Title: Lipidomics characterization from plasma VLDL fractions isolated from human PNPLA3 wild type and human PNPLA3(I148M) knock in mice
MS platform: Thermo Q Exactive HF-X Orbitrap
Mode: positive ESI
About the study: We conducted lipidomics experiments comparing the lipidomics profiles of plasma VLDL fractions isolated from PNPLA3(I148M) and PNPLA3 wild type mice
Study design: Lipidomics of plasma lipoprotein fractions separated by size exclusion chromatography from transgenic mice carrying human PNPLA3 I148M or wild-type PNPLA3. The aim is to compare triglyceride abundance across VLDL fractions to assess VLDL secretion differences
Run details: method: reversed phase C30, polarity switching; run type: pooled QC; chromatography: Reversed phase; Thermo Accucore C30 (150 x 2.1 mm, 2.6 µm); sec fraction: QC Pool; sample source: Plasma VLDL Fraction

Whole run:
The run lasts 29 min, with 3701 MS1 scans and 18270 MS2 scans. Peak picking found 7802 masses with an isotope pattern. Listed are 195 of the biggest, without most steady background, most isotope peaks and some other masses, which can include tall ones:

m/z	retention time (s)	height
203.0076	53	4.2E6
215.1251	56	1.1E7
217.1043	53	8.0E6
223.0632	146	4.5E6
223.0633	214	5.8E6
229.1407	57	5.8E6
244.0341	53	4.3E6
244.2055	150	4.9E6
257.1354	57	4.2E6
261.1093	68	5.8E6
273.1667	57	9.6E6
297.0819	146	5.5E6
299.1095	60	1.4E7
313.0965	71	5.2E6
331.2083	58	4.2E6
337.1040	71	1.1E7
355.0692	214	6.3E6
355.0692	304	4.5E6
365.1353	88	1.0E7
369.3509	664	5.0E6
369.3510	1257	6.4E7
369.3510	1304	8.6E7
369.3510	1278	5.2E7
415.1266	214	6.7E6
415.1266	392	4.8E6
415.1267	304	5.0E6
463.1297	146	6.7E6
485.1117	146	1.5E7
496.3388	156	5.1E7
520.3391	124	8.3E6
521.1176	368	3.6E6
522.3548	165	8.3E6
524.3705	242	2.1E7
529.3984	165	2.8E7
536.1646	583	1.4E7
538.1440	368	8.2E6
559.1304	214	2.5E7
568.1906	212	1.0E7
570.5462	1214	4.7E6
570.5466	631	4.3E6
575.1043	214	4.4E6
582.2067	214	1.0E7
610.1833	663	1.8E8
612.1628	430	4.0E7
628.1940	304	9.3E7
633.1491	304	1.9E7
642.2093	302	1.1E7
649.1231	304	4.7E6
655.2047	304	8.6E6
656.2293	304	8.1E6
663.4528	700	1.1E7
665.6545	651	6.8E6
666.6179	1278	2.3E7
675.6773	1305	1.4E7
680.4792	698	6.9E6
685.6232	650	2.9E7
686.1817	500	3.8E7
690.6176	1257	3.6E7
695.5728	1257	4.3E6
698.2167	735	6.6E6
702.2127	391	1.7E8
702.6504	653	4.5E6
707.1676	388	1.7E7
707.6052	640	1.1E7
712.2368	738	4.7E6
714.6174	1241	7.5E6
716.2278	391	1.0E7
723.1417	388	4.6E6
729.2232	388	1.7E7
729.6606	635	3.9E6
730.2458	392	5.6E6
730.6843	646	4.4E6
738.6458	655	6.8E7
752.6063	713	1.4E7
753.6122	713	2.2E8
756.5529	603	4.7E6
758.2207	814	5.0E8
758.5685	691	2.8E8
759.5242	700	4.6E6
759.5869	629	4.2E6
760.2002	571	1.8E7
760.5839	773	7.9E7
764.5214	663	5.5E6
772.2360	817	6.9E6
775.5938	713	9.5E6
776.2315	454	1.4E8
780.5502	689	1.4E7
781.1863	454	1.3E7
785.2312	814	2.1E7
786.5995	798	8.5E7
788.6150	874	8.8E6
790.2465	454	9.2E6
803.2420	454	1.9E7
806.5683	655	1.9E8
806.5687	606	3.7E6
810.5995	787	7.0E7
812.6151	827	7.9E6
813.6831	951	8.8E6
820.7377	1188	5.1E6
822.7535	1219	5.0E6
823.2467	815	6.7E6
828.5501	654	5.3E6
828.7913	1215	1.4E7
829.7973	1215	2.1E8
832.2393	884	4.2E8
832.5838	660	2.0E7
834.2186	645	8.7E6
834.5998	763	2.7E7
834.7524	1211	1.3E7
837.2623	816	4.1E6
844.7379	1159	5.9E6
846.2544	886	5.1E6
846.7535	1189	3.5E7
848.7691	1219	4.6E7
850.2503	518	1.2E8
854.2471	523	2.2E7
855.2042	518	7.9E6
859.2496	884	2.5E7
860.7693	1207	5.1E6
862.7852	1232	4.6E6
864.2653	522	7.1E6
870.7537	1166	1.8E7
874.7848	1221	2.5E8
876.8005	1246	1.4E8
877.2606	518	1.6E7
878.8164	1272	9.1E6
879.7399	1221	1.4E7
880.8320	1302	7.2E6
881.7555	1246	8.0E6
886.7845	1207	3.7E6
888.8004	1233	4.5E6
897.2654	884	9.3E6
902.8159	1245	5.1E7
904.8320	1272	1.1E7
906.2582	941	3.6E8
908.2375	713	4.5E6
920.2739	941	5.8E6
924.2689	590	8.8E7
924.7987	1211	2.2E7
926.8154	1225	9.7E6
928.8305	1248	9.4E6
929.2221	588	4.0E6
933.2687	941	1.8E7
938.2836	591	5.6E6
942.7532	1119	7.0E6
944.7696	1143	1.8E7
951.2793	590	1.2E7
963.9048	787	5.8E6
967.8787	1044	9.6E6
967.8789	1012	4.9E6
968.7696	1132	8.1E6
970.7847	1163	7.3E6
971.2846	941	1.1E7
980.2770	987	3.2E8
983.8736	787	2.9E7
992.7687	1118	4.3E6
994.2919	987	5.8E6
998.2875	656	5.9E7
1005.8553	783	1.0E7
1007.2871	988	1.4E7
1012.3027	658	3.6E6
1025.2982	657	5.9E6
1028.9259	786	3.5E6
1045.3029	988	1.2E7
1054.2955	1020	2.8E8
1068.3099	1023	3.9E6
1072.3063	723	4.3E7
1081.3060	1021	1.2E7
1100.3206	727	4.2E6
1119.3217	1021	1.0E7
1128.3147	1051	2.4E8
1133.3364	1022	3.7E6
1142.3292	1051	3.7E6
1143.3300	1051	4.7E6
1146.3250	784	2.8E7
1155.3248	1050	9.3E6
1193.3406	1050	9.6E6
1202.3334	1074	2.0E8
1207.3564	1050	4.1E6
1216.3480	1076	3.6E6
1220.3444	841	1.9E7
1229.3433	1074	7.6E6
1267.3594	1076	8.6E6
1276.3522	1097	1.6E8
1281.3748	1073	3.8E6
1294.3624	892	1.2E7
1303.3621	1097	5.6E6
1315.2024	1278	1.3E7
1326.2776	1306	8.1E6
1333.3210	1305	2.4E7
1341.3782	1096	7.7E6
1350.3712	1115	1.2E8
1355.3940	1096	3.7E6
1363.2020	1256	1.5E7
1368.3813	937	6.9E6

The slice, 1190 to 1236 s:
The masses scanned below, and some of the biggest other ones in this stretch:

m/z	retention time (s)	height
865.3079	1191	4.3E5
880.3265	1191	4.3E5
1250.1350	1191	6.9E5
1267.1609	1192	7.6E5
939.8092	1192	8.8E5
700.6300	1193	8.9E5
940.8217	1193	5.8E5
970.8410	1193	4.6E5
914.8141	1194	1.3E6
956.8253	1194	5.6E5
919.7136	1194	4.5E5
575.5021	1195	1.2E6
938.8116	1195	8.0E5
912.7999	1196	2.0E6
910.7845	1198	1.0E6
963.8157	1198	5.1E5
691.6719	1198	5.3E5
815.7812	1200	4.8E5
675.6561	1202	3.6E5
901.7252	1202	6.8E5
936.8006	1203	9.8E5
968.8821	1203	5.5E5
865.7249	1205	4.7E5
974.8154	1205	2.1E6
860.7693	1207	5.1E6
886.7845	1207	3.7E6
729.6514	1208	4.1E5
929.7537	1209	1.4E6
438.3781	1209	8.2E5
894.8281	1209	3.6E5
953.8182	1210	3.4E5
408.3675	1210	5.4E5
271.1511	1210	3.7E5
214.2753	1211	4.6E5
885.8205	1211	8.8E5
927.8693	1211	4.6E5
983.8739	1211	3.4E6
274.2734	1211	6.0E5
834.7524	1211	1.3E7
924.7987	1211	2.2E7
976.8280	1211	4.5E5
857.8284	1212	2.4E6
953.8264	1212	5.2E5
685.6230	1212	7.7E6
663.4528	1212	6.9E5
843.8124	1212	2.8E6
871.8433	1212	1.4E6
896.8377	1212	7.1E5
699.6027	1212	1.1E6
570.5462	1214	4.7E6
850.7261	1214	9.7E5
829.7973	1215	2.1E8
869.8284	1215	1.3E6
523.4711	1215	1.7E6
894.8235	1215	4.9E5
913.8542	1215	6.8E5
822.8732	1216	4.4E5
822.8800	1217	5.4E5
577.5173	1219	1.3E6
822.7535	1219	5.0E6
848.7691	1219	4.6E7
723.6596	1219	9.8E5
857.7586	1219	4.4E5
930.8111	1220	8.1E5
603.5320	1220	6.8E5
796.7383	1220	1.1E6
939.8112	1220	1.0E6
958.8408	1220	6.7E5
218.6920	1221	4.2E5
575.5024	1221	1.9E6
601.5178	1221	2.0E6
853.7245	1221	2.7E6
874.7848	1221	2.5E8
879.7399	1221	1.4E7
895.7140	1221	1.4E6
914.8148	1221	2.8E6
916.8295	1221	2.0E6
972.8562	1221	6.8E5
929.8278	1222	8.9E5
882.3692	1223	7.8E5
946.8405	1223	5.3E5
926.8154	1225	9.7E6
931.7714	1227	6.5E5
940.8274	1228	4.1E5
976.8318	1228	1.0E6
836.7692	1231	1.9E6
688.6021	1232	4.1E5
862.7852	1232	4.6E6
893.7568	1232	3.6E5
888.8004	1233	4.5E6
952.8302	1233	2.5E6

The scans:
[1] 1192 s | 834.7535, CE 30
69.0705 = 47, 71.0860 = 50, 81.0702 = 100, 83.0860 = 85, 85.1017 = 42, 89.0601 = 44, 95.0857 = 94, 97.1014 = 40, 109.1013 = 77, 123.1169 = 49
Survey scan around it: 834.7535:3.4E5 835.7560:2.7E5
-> triacylglycerol; TG 49:2; C52H96O6; [M+NH4]+.
Assigned peaks: 123.1169 = C9H15+; 109.1013 = C8H13+; 97.1014 = C7H13+; 95.0857 = C7H11+; 85.1017 = C6H13+; 83.0860 = C6H11+; 81.0702 = C6H9+; 71.0860 = C5H11+; 69.0705 = C5H9+

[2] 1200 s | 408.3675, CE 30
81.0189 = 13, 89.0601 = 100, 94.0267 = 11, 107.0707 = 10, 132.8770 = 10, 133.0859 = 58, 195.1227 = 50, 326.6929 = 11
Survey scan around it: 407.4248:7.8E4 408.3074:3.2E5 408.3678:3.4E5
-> Tentatively 2-[2-[2-(2-tetradecoxyethoxy)ethoxy]ethoxy]ethanol, CCCCCCCCCCCCCCOCCOCCOCCOCCO or a related isomer (C22H46O5, [M+NH4]+).
Assigned peaks: 195.1227 = C8H19O5+; 107.0707 = C4H11O3+
Chance of each structure for C22H46O5 [M+NH4]+: 2-[2-[2-(2-tetradecoxyethoxy)ethoxy]ethoxy]ethanol, CCCCCCCCCCCCCCOCCOCCOCCOCCO (0.37); not listed (0.63)

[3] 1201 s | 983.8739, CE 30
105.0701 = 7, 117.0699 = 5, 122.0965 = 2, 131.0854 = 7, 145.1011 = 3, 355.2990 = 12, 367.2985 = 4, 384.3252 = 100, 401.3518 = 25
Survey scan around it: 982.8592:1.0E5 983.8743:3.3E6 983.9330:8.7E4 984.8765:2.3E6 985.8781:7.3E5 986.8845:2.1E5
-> Small ions: 131.0854 C10H11+, 105.0701 C8H9+. No confident formula. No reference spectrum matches.

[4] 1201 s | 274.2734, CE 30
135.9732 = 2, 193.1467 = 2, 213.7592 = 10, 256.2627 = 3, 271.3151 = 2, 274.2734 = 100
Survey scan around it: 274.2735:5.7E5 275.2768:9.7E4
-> Ion formula probably C16H36NO2+.

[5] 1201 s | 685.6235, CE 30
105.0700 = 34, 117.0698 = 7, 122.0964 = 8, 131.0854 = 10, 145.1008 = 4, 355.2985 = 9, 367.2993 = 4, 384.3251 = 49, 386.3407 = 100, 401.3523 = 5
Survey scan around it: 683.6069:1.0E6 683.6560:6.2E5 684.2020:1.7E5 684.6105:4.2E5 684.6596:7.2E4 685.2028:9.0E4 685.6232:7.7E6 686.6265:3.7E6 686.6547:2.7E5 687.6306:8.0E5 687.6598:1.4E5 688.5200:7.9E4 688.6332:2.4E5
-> Ion formula probably C44H81N2O3+.

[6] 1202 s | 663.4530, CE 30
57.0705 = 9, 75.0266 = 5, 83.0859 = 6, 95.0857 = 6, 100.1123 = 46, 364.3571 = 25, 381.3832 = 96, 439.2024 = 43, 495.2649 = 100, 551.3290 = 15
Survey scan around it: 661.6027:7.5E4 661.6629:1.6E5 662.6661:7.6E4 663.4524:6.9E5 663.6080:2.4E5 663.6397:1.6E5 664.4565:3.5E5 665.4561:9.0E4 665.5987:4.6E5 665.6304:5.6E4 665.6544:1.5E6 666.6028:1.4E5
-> C42H64O4P+; most likely C42H63O4P as [M+H]+. No structure assigned.

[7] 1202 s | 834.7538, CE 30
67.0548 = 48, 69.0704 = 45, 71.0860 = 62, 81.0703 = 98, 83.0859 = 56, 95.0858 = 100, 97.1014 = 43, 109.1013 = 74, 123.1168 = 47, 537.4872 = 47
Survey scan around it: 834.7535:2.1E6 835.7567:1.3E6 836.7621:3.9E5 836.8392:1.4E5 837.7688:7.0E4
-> Level 3: TG 49:2 | C52H96O6 | [M+NH4]+. Only the total of carbons and double bonds is known.
Assigned peaks: 537.4872 = C34H65O4+; 123.1168 = C9H15+; 109.1013 = C8H13+; 97.1014 = C7H13+; 95.0858 = C7H11+; 83.0859 = C6H11+; 81.0703 = C6H9+; 71.0860 = C5H11+; 69.0704 = C5H9+; 67.0548 = C5H7+

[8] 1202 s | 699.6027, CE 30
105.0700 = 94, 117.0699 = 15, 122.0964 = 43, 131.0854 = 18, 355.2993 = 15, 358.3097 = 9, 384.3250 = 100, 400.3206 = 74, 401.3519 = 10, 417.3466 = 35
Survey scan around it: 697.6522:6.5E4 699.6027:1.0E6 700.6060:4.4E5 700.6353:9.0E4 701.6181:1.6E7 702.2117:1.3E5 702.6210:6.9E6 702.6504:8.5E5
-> Ion formula probably C44H79N2O4+.
Assigned peaks: 401.3519 = C26H45N2O+; 400.3206 = C26H42NO2+; 355.2993 = C25H39O+; 131.0854 = C10H11+; 122.0964 = C8H12N+; 117.0699 = C9H9+; 105.0700 = C8H9+
Chance of each structure for C44H78N2O4 [M+H]+: CCCCCCC(O)CC=CCCCCCCCC(=O)NCc1cccc(CNC(=O)CCCCCCCCCCC(O)CCCCCC)c1 (in silico) (0.15); not listed (0.85)

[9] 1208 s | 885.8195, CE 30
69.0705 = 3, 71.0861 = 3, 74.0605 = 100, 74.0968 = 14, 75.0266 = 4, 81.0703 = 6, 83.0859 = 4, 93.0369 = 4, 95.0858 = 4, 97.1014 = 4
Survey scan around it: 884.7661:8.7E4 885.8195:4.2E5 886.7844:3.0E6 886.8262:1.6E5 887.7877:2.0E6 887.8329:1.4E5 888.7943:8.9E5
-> Small ions: 81.0703 C6H9+, 74.0968 C4H12N+, 74.0605 C3H8NO+. No confident formula. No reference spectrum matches.

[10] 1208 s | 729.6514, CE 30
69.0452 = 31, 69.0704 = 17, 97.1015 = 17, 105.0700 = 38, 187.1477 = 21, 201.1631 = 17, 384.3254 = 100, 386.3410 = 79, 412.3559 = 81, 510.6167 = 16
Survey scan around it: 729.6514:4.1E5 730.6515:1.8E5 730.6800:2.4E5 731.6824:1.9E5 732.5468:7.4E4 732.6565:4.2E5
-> Small ions: 105.0700 C8H9+, 97.1015 C7H13+, 69.0704 C5H9+, 69.0452 C3H5N2+. Candidate ion formulas, none certain: C46H85N2O4+ 0.15. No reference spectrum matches.

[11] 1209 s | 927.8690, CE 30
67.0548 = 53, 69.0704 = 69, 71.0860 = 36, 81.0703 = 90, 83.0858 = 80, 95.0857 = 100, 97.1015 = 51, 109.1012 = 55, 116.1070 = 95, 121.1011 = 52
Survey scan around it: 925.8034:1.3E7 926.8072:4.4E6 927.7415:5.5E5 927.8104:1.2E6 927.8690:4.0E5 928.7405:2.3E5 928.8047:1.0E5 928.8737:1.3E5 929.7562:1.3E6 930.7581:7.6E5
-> Small ions: 121.1011 C9H13+, 116.1070 C6H14NO+, 109.1012 C8H13+, 97.1015 C7H13+, 95.0857 C7H11+, 83.0858 C6H11+, 81.0703 C6H9+, 71.0860 C5H11+, 69.0704 C5H9+, 67.0548 C5H7+. No confident formula. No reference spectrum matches. The spectrum may be mixed.

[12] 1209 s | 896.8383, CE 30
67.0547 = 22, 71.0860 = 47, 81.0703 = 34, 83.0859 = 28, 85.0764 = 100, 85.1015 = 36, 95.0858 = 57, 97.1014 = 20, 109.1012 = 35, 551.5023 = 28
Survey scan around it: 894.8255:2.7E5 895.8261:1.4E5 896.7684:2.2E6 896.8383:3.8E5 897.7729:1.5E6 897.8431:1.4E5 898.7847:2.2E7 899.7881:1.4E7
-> Small ions: 109.1012 C8H13+, 97.1014 C7H13+, 95.0858 C7H11+, 85.1015 C6H13+, 85.0764 C4H9N2+, 83.0859 C6H11+, 81.0703 C6H9+, 71.0860 C5H11+, 67.0547 C5H7+. No confident formula. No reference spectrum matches. The spectrum may be mixed.

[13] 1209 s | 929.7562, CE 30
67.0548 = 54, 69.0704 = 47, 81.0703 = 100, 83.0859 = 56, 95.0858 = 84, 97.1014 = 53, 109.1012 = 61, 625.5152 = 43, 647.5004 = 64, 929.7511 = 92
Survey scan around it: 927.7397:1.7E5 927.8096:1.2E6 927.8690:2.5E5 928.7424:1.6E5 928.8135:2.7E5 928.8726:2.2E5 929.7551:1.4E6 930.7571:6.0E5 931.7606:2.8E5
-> Small ions: 109.1012 C8H13+, 97.1014 C7H13+, 95.0858 C7H11+, 83.0859 C6H11+, 81.0703 C6H9+, 69.0704 C5H9+. No confident formula. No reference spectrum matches.

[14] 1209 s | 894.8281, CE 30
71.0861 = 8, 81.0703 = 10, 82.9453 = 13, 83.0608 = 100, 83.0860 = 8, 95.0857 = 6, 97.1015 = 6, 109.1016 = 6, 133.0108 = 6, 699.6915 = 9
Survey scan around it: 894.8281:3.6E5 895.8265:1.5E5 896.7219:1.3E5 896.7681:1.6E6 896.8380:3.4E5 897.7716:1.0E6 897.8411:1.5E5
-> Small ions: 109.1016 C8H13+, 97.1015 C7H13+, 95.0857 C7H11+, 83.0860 C6H11+, 83.0608 C4H7N2+, 81.0703 C6H9+, 71.0861 C5H11+. No confident formula. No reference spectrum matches.

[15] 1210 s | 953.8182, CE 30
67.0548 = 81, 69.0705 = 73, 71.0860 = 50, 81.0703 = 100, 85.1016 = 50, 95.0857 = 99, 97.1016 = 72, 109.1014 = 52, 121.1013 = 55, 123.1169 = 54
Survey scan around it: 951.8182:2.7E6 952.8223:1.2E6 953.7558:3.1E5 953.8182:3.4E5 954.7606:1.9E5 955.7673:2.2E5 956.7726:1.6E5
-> Small ions: 123.1169 C9H15+, 121.1013 C9H13+, 109.1014 C8H13+, 97.1016 C7H13+, 95.0857 C7H11+, 85.1016 C6H13+, 81.0703 C6H9+, 71.0860 C5H11+. No confident formula. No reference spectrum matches.

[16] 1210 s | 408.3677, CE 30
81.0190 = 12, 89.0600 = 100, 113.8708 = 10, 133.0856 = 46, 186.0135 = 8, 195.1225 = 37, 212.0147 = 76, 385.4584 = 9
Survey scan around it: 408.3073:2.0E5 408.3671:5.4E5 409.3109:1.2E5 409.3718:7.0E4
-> Tentatively 2-[2-[2-(2-tetradecoxyethoxy)ethoxy]ethoxy]ethanol, CCCCCCCCCCCCCCOCCOCCOCCOCCO or a related isomer (C22H46O5, [M+NH4]+).
Assigned peaks: 195.1225 = C8H19O5+
Chance of each structure for C22H46O5 [M+NH4]+: 2-[2-[2-(2-tetradecoxyethoxy)ethoxy]ethoxy]ethanol, CCCCCCCCCCCCCCOCCOCCOCCOCCO (0.35); not listed (0.65)

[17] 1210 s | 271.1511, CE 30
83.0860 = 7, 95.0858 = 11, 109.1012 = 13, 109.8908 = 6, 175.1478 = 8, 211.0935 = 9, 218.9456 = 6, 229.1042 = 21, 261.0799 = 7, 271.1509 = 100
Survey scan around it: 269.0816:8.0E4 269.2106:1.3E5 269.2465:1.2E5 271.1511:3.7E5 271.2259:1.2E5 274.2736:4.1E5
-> Ion formula probably C10H19N6O3+. This spectrum alone may not be enough to confirm it.
Assigned peaks: 271.1509 = precursor; 229.1042 = C7H13N6O3+ loss of C3H6; 211.0935 = C7H11N6O2+ loss of C3H8O; 83.0860 = C6H11+

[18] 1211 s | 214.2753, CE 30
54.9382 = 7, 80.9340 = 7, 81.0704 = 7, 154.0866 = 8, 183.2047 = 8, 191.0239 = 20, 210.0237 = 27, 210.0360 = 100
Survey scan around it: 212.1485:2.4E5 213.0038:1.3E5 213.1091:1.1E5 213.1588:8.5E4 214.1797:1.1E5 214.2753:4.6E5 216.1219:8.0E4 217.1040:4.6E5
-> No confident formula. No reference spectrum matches.

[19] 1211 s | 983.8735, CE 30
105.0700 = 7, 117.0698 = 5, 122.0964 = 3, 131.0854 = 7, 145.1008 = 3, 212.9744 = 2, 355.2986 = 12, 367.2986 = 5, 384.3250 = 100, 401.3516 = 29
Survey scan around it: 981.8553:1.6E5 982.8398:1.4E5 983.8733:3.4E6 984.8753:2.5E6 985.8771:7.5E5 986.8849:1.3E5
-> Small ions: 131.0854 C10H11+, 105.0700 C8H9+. No confident formula. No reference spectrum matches.

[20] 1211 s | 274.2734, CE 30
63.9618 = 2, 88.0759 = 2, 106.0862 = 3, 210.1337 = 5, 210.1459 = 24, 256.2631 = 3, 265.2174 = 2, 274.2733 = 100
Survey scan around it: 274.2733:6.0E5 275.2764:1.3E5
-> Ion formula probably C16H36NO2+.

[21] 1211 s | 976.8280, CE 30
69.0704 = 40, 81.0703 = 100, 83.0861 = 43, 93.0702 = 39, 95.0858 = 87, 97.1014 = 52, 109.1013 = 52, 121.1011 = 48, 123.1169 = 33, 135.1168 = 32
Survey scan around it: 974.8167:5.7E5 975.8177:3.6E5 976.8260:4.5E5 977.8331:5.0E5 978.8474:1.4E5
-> C63H110NO6+; most likely C63H106O6 as [M+NH4]+. No structure assigned.
Assigned peaks: 135.1168 = C10H15+; 123.1169 = C9H15+; 121.1011 = C9H13+; 109.1013 = C8H13+; 97.1014 = C7H13+; 95.0858 = C7H11+; 93.0702 = C7H9+; 83.0861 = C6H11+; 81.0703 = C6H9+; 69.0704 = C5H9+

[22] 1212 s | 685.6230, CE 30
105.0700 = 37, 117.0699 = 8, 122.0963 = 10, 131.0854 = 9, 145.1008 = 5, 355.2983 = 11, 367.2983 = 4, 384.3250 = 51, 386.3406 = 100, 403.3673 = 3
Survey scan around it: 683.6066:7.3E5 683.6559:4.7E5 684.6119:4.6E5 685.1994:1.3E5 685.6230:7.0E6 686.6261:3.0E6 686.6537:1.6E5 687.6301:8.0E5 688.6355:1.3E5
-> Ion formula probably C44H81N2O3+.

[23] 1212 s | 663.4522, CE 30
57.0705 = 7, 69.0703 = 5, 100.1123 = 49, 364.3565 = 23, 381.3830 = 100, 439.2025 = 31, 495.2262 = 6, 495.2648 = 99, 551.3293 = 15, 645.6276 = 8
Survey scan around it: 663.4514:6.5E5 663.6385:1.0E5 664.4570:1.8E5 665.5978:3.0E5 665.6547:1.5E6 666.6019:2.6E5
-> C42H64O4P+; most likely C42H63O4P as [M+H]+. No structure assigned.

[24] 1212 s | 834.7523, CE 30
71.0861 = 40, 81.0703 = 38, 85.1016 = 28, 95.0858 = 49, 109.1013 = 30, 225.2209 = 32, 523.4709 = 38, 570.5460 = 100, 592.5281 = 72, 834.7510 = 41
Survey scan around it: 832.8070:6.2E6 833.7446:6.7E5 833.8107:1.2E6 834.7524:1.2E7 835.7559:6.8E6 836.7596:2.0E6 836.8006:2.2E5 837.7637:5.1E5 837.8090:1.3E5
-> Ion formula probably C52H100NO6+.
Assigned peaks: 834.7510 = precursor; 570.5460 = C35H72NO4+; 225.2209 = C15H29O+; 109.1013 = C8H13+; 95.0858 = C7H11+; 85.1016 = C6H13+; 81.0703 = C6H9+; 71.0861 = C5H11+

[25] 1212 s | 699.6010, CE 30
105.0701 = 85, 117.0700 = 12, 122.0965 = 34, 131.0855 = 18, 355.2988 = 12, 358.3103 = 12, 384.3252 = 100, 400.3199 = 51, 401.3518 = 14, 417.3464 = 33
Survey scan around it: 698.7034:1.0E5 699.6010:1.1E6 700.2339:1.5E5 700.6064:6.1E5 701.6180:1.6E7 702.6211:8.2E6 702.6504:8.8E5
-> Ion formula probably C44H79N2O4+.
Assigned peaks: 401.3518 = C26H45N2O+; 358.3103 = C24H40NO+; 355.2988 = C25H39O+; 131.0855 = C10H11+; 122.0965 = C8H12N+; 117.0700 = C9H9+; 105.0701 = C8H9+
Chance of each structure for C44H78N2O4 [M+H]+: CCCCCCC(O)CC=CCCCCCCCC(=O)NCc1cccc(CNC(=O)CCCCCCCCCCC(O)CCCCCC)c1 (in silico) (0.15); not listed (0.85)

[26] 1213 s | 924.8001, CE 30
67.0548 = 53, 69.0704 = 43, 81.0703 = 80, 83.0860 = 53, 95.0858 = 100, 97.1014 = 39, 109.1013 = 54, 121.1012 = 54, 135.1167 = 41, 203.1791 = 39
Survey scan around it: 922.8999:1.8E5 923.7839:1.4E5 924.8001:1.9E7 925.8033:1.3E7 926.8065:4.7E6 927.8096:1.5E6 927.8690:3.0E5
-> Ion formula probably C59H106NO6+.
Assigned peaks: 203.1791 = C15H23+; 135.1167 = C10H15+; 121.1012 = C9H13+; 109.1013 = C8H13+; 97.1014 = C7H13+; 95.0858 = C7H11+; 83.0860 = C6H11+; 81.0703 = C6H9+; 69.0704 = C5H9+; 67.0548 = C5H7+

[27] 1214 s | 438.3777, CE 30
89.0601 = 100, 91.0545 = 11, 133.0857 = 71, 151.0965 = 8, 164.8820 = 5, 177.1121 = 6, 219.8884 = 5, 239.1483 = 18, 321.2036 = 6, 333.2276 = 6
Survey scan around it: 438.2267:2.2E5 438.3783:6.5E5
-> C23H52NO6+; most likely C23H48O6 as [M+NH4]+. No structure assigned.
Assigned peaks: 239.1483 = C10H23O6+; 151.0965 = C6H15O4+; 91.0545 = C7H7+
Chance of each structure for C23H48O6 [M+NH4]+: 2-[2-[2-[2-(2-tridecoxyethoxy)ethoxy]ethoxy]ethoxy]ethanol, CCCCCCCCCCCCCOCCOCCOCCOCCOCCO (0.13); CCCCCCCCCCCC(C)OCCOCCOCCOCCOCCO (in silico) (0.08); CCCCCCCC(CCCCC)OCCOCCOCCOCCOCCO (0.03); not listed (0.76)

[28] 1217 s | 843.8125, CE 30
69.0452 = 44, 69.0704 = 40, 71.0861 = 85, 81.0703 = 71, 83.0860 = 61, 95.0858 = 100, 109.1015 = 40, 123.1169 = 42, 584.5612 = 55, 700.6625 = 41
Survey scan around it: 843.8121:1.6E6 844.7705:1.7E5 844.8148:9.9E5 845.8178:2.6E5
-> Small ions: 123.1169 C9H15+, 109.1015 C8H13+, 95.0858 C7H11+, 83.0860 C6H11+, 81.0703 C6H9+, 71.0861 C5H11+, 69.0704 C5H9+, 69.0452 C3H5N2+. No confident formula. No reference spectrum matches.

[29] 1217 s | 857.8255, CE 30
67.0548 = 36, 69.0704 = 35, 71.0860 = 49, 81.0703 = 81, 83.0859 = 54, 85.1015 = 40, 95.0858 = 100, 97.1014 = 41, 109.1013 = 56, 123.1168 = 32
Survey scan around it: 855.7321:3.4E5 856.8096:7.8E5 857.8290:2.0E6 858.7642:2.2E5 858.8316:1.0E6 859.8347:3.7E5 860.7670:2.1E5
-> Small ions: 123.1168 C9H15+, 109.1013 C8H13+, 97.1014 C7H13+, 95.0858 C7H11+, 85.1015 C6H13+, 83.0859 C6H11+, 81.0703 C6H9+, 71.0860 C5H11+, 69.0704 C5H9+. No confident formula. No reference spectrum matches.

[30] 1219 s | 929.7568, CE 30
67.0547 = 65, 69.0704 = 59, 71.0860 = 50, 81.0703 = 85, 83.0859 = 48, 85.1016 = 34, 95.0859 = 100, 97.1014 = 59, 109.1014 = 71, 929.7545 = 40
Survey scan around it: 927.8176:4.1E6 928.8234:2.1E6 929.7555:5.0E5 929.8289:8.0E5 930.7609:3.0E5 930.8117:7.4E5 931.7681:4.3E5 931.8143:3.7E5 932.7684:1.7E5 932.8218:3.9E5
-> Ion formula probably C59H102NaO6+. The spectrum may be mixed.
Assigned peaks: 929.7545 = precursor; 109.1014 = C8H13+; 97.1014 = C7H13+; 95.0859 = C7H11+; 85.1016 = C6H13+; 83.0859 = C6H11+; 81.0703 = C6H9+; 71.0860 = C5H11+; 69.0704 = C5H9+; 67.0547 = C5H7+

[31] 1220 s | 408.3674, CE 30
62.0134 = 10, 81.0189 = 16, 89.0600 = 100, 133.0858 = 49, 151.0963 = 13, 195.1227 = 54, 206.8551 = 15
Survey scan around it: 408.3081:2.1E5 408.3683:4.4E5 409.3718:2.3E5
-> Tentatively 2-[2-[2-(2-tetradecoxyethoxy)ethoxy]ethoxy]ethanol, CCCCCCCCCCCCCCOCCOCCOCCOCCO or a related isomer (C22H46O5, [M+NH4]+). Class: Organooxygen compounds.
Assigned peaks: 195.1227 = C8H19O5+; 151.0963 = C6H15O4+
Chance of each structure for C22H46O5 [M+NH4]+: 2-[2-[2-(2-tetradecoxyethoxy)ethoxy]ethoxy]ethanol, CCCCCCCCCCCCCCOCCOCCOCCOCCO (0.37); not listed (0.63)

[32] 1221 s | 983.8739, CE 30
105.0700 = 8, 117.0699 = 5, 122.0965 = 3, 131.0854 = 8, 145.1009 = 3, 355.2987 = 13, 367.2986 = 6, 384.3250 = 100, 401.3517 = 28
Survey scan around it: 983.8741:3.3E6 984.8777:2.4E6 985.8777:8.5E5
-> Small ions: 131.0854 C10H11+, 117.0699 C9H9+, 105.0700 C8H9+. No confident formula. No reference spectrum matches.

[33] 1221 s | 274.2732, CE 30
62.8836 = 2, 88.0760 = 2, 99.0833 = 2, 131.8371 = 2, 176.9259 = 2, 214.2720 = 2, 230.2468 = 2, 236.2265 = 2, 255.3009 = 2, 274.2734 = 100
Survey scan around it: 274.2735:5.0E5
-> Ion formula probably C16H36NO2+. A better scan would help confirm this.

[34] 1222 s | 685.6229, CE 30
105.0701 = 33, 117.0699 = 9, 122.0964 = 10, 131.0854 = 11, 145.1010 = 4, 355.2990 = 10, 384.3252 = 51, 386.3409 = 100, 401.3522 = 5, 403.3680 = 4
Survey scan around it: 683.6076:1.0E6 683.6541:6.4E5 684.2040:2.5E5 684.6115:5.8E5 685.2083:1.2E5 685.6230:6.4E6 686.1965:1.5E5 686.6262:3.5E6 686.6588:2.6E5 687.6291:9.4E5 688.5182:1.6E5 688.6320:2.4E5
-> C44H81N2O3+; most likely C44H80N2O3 as [M+H]+. No structure assigned.

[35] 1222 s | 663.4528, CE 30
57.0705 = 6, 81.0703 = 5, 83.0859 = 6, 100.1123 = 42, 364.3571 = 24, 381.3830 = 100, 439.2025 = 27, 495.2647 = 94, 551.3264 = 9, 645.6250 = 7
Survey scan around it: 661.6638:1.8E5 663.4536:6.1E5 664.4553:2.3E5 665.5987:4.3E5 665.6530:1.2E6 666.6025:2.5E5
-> C42H64O4P+; most likely C42H63O4P as [M+H]+. No structure assigned.

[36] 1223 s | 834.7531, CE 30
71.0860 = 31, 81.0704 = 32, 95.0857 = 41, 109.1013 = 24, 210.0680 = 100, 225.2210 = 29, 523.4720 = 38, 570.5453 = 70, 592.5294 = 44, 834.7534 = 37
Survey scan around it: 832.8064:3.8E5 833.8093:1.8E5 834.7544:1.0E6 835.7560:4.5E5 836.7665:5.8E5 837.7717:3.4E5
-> Ion formula probably C52H100NO6+.
Assigned peaks: 834.7534 = precursor; 592.5294 = C37H70NO4+; 570.5453 = C35H72NO4+; 523.4720 = C33H63O4+; 225.2210 = C15H29O+; 109.1013 = C8H13+; 95.0857 = C7H11+; 81.0704 = C6H9+; 71.0860 = C5H11+

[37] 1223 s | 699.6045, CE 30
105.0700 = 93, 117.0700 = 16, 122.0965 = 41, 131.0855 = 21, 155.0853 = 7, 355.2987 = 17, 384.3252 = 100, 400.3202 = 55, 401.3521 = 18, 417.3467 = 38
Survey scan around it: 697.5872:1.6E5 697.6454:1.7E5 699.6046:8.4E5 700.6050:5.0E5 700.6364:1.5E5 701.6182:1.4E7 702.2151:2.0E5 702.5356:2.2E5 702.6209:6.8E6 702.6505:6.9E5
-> Ion formula probably C44H79N2O4+.
Assigned peaks: 417.3467 = C26H45N2O2+; 401.3521 = C26H45N2O+; 400.3202 = C26H42NO2+; 155.0853 = C12H11+; 131.0855 = C10H11+; 122.0965 = C8H12N+; 117.0700 = C9H9+; 105.0700 = C8H9+
Chance of each structure for C44H78N2O4 [M+H]+: CCCCCCC(O)CC=CCCCCCCCC(=O)NCc1cccc(CNC(=O)CCCCCCCCCCC(O)CCCCCC)c1 (in silico) (0.15); not listed (0.85)

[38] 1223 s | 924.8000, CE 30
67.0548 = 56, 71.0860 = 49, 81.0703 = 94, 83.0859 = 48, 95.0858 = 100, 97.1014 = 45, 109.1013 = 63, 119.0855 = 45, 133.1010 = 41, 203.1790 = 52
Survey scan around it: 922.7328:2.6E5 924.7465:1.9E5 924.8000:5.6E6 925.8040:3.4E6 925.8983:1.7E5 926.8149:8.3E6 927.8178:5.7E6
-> Ion formula probably C59H106NO6+.
Assigned peaks: 203.1790 = C15H23+; 133.1010 = C10H13+; 119.0855 = C9H11+; 109.1013 = C8H13+; 97.1014 = C7H13+; 95.0858 = C7H11+; 83.0859 = C6H11+; 81.0703 = C6H9+; 71.0860 = C5H11+; 67.0548 = C5H7+

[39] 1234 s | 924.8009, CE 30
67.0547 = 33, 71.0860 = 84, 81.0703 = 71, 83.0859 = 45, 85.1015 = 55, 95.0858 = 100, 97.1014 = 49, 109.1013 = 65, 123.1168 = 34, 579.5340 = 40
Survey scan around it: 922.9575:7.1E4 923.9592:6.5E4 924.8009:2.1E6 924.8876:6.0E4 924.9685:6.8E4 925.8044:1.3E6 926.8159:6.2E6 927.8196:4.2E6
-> C59H106NO6+; most likely C59H102O6 as [M+NH4]+. No structure assigned.
Assigned peaks: 579.5340 = C37H71O4+; 123.1168 = C9H15+; 109.1013 = C8H13+; 97.1014 = C7H13+; 95.0858 = C7H11+; 85.1015 = C6H13+; 83.0859 = C6H11+; 81.0703 = C6H9+; 71.0860 = C5H11+; 67.0547 = C5H7+

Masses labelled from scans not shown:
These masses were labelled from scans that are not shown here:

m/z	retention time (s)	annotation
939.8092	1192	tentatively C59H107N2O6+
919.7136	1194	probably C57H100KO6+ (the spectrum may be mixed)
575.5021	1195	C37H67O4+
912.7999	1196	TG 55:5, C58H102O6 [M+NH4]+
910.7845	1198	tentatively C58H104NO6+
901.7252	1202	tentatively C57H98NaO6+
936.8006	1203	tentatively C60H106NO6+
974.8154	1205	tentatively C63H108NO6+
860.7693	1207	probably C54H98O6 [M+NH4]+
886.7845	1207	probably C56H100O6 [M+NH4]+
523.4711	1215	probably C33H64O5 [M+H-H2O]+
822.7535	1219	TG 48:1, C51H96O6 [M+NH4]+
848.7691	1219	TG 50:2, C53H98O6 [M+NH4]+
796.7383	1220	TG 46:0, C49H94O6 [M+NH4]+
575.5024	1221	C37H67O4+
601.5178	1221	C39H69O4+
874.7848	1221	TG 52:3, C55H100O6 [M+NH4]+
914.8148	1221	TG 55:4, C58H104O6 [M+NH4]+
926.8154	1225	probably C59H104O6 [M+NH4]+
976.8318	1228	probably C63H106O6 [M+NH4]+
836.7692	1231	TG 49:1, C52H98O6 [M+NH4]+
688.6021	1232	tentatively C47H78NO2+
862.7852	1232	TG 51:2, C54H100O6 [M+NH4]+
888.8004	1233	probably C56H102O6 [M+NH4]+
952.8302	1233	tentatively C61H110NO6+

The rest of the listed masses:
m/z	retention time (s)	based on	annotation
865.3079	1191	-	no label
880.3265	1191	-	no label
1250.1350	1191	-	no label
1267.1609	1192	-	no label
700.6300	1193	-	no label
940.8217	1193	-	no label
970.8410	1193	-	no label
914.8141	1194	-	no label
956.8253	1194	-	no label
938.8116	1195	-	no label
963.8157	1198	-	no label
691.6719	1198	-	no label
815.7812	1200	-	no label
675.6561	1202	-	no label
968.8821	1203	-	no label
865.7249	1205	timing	probably [M+Na]+ of the molecule that gives 860.7693 (C54H98O6)
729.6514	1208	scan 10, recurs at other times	no label (perhaps background, or a peak's tail)
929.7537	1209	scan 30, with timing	probably [M+Na]+ of the molecule that gives 924.7987 (C59H102O6)
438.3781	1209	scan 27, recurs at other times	probably C23H48O6 [M+NH4]+ (perhaps background, or a peak's tail)
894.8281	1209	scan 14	no label
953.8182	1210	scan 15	no label
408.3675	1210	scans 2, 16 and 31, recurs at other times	tentatively 2-[2-[2-(2-tetradecoxyethoxy)ethoxy]ethoxy]ethanol or an isomer, C22H46O5 [M+NH4]+, usually a lab contaminant (perhaps background, or a peak's tail)
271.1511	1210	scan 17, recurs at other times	tentatively C10H19N6O3+ (perhaps background, or a peak's tail)
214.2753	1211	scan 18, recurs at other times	no label (perhaps background, or a peak's tail)
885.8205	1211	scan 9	no label
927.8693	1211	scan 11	no label
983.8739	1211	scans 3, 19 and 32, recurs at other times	no label (perhaps background, or a peak's tail)
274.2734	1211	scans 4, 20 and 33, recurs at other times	tentatively C16H36NO2+ (perhaps background, or a peak's tail)
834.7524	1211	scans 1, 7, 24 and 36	TG 49:2, C52H96O6 [M+NH4]+
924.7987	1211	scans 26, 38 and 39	probably C59H102O6 [M+NH4]+
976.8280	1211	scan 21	probably C63H106O6 [M+NH4]+
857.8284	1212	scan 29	no label
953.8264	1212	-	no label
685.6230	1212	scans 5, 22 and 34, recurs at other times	probably C44H80N2O3 [M+H]+ (perhaps background, or a peak's tail)
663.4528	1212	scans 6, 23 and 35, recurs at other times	probably C42H63O4P [M+H]+ (perhaps background, or a peak's tail)
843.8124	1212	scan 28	no label
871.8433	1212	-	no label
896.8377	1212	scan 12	no label
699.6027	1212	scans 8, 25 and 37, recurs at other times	tentatively C44H79N2O4+ (perhaps background, or a peak's tail)
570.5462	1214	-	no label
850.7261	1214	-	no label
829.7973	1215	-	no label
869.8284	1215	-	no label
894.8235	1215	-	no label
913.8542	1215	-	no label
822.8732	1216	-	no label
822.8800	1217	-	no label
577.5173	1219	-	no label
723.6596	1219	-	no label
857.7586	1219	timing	probably [M+H]+ of the molecule that gives 874.7848 (TG 52:3)
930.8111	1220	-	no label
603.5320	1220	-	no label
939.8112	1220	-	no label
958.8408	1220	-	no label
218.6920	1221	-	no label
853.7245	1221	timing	probably [M+Na]+ of the molecule that gives 848.7691 (TG 50:2)
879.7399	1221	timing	probably [M+Na]+ of the molecule that gives 874.7848 (TG 52:3)
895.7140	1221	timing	probably [M+K]+ of the molecule that gives 874.7848 (TG 52:3)
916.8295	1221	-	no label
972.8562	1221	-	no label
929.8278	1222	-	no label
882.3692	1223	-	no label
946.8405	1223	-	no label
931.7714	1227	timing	probably [M+Na]+ of the molecule that gives 926.8154 (C59H104O6)
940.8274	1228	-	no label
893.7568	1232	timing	probably [M+Na]+ of the molecule that gives 888.8004 (C56H102O6)

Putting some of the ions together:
- At 1207 s, 2 masses probably come from one molecule, C54H98O6: 860.7693 [M+NH4]+ and 865.7249 [M+Na]+.
- At 1211 s, 2 masses probably come from one molecule, C59H102O6: 924.7987 [M+NH4]+ and 929.7537 [M+Na]+.
- At 1219 s, 2 masses probably come from one molecule, TG 50:2 (C53H98O6): 848.7691 [M+NH4]+ and 853.7245 [M+Na]+.
- At 1221 s, 4 masses probably come from one molecule, TG 52:3 (C55H100O6): 874.7848 [M+NH4]+, 857.7586 [M+H]+, 879.7399 [M+Na]+ and 895.7140 [M+K]+.
- At 1225 s, 2 masses probably come from one molecule, C59H104O6: 926.8154 [M+NH4]+ and 931.7714 [M+Na]+.
- At 1233 s, 2 masses probably come from one molecule, C56H102O6: 888.8004 [M+NH4]+ and 893.7568 [M+Na]+.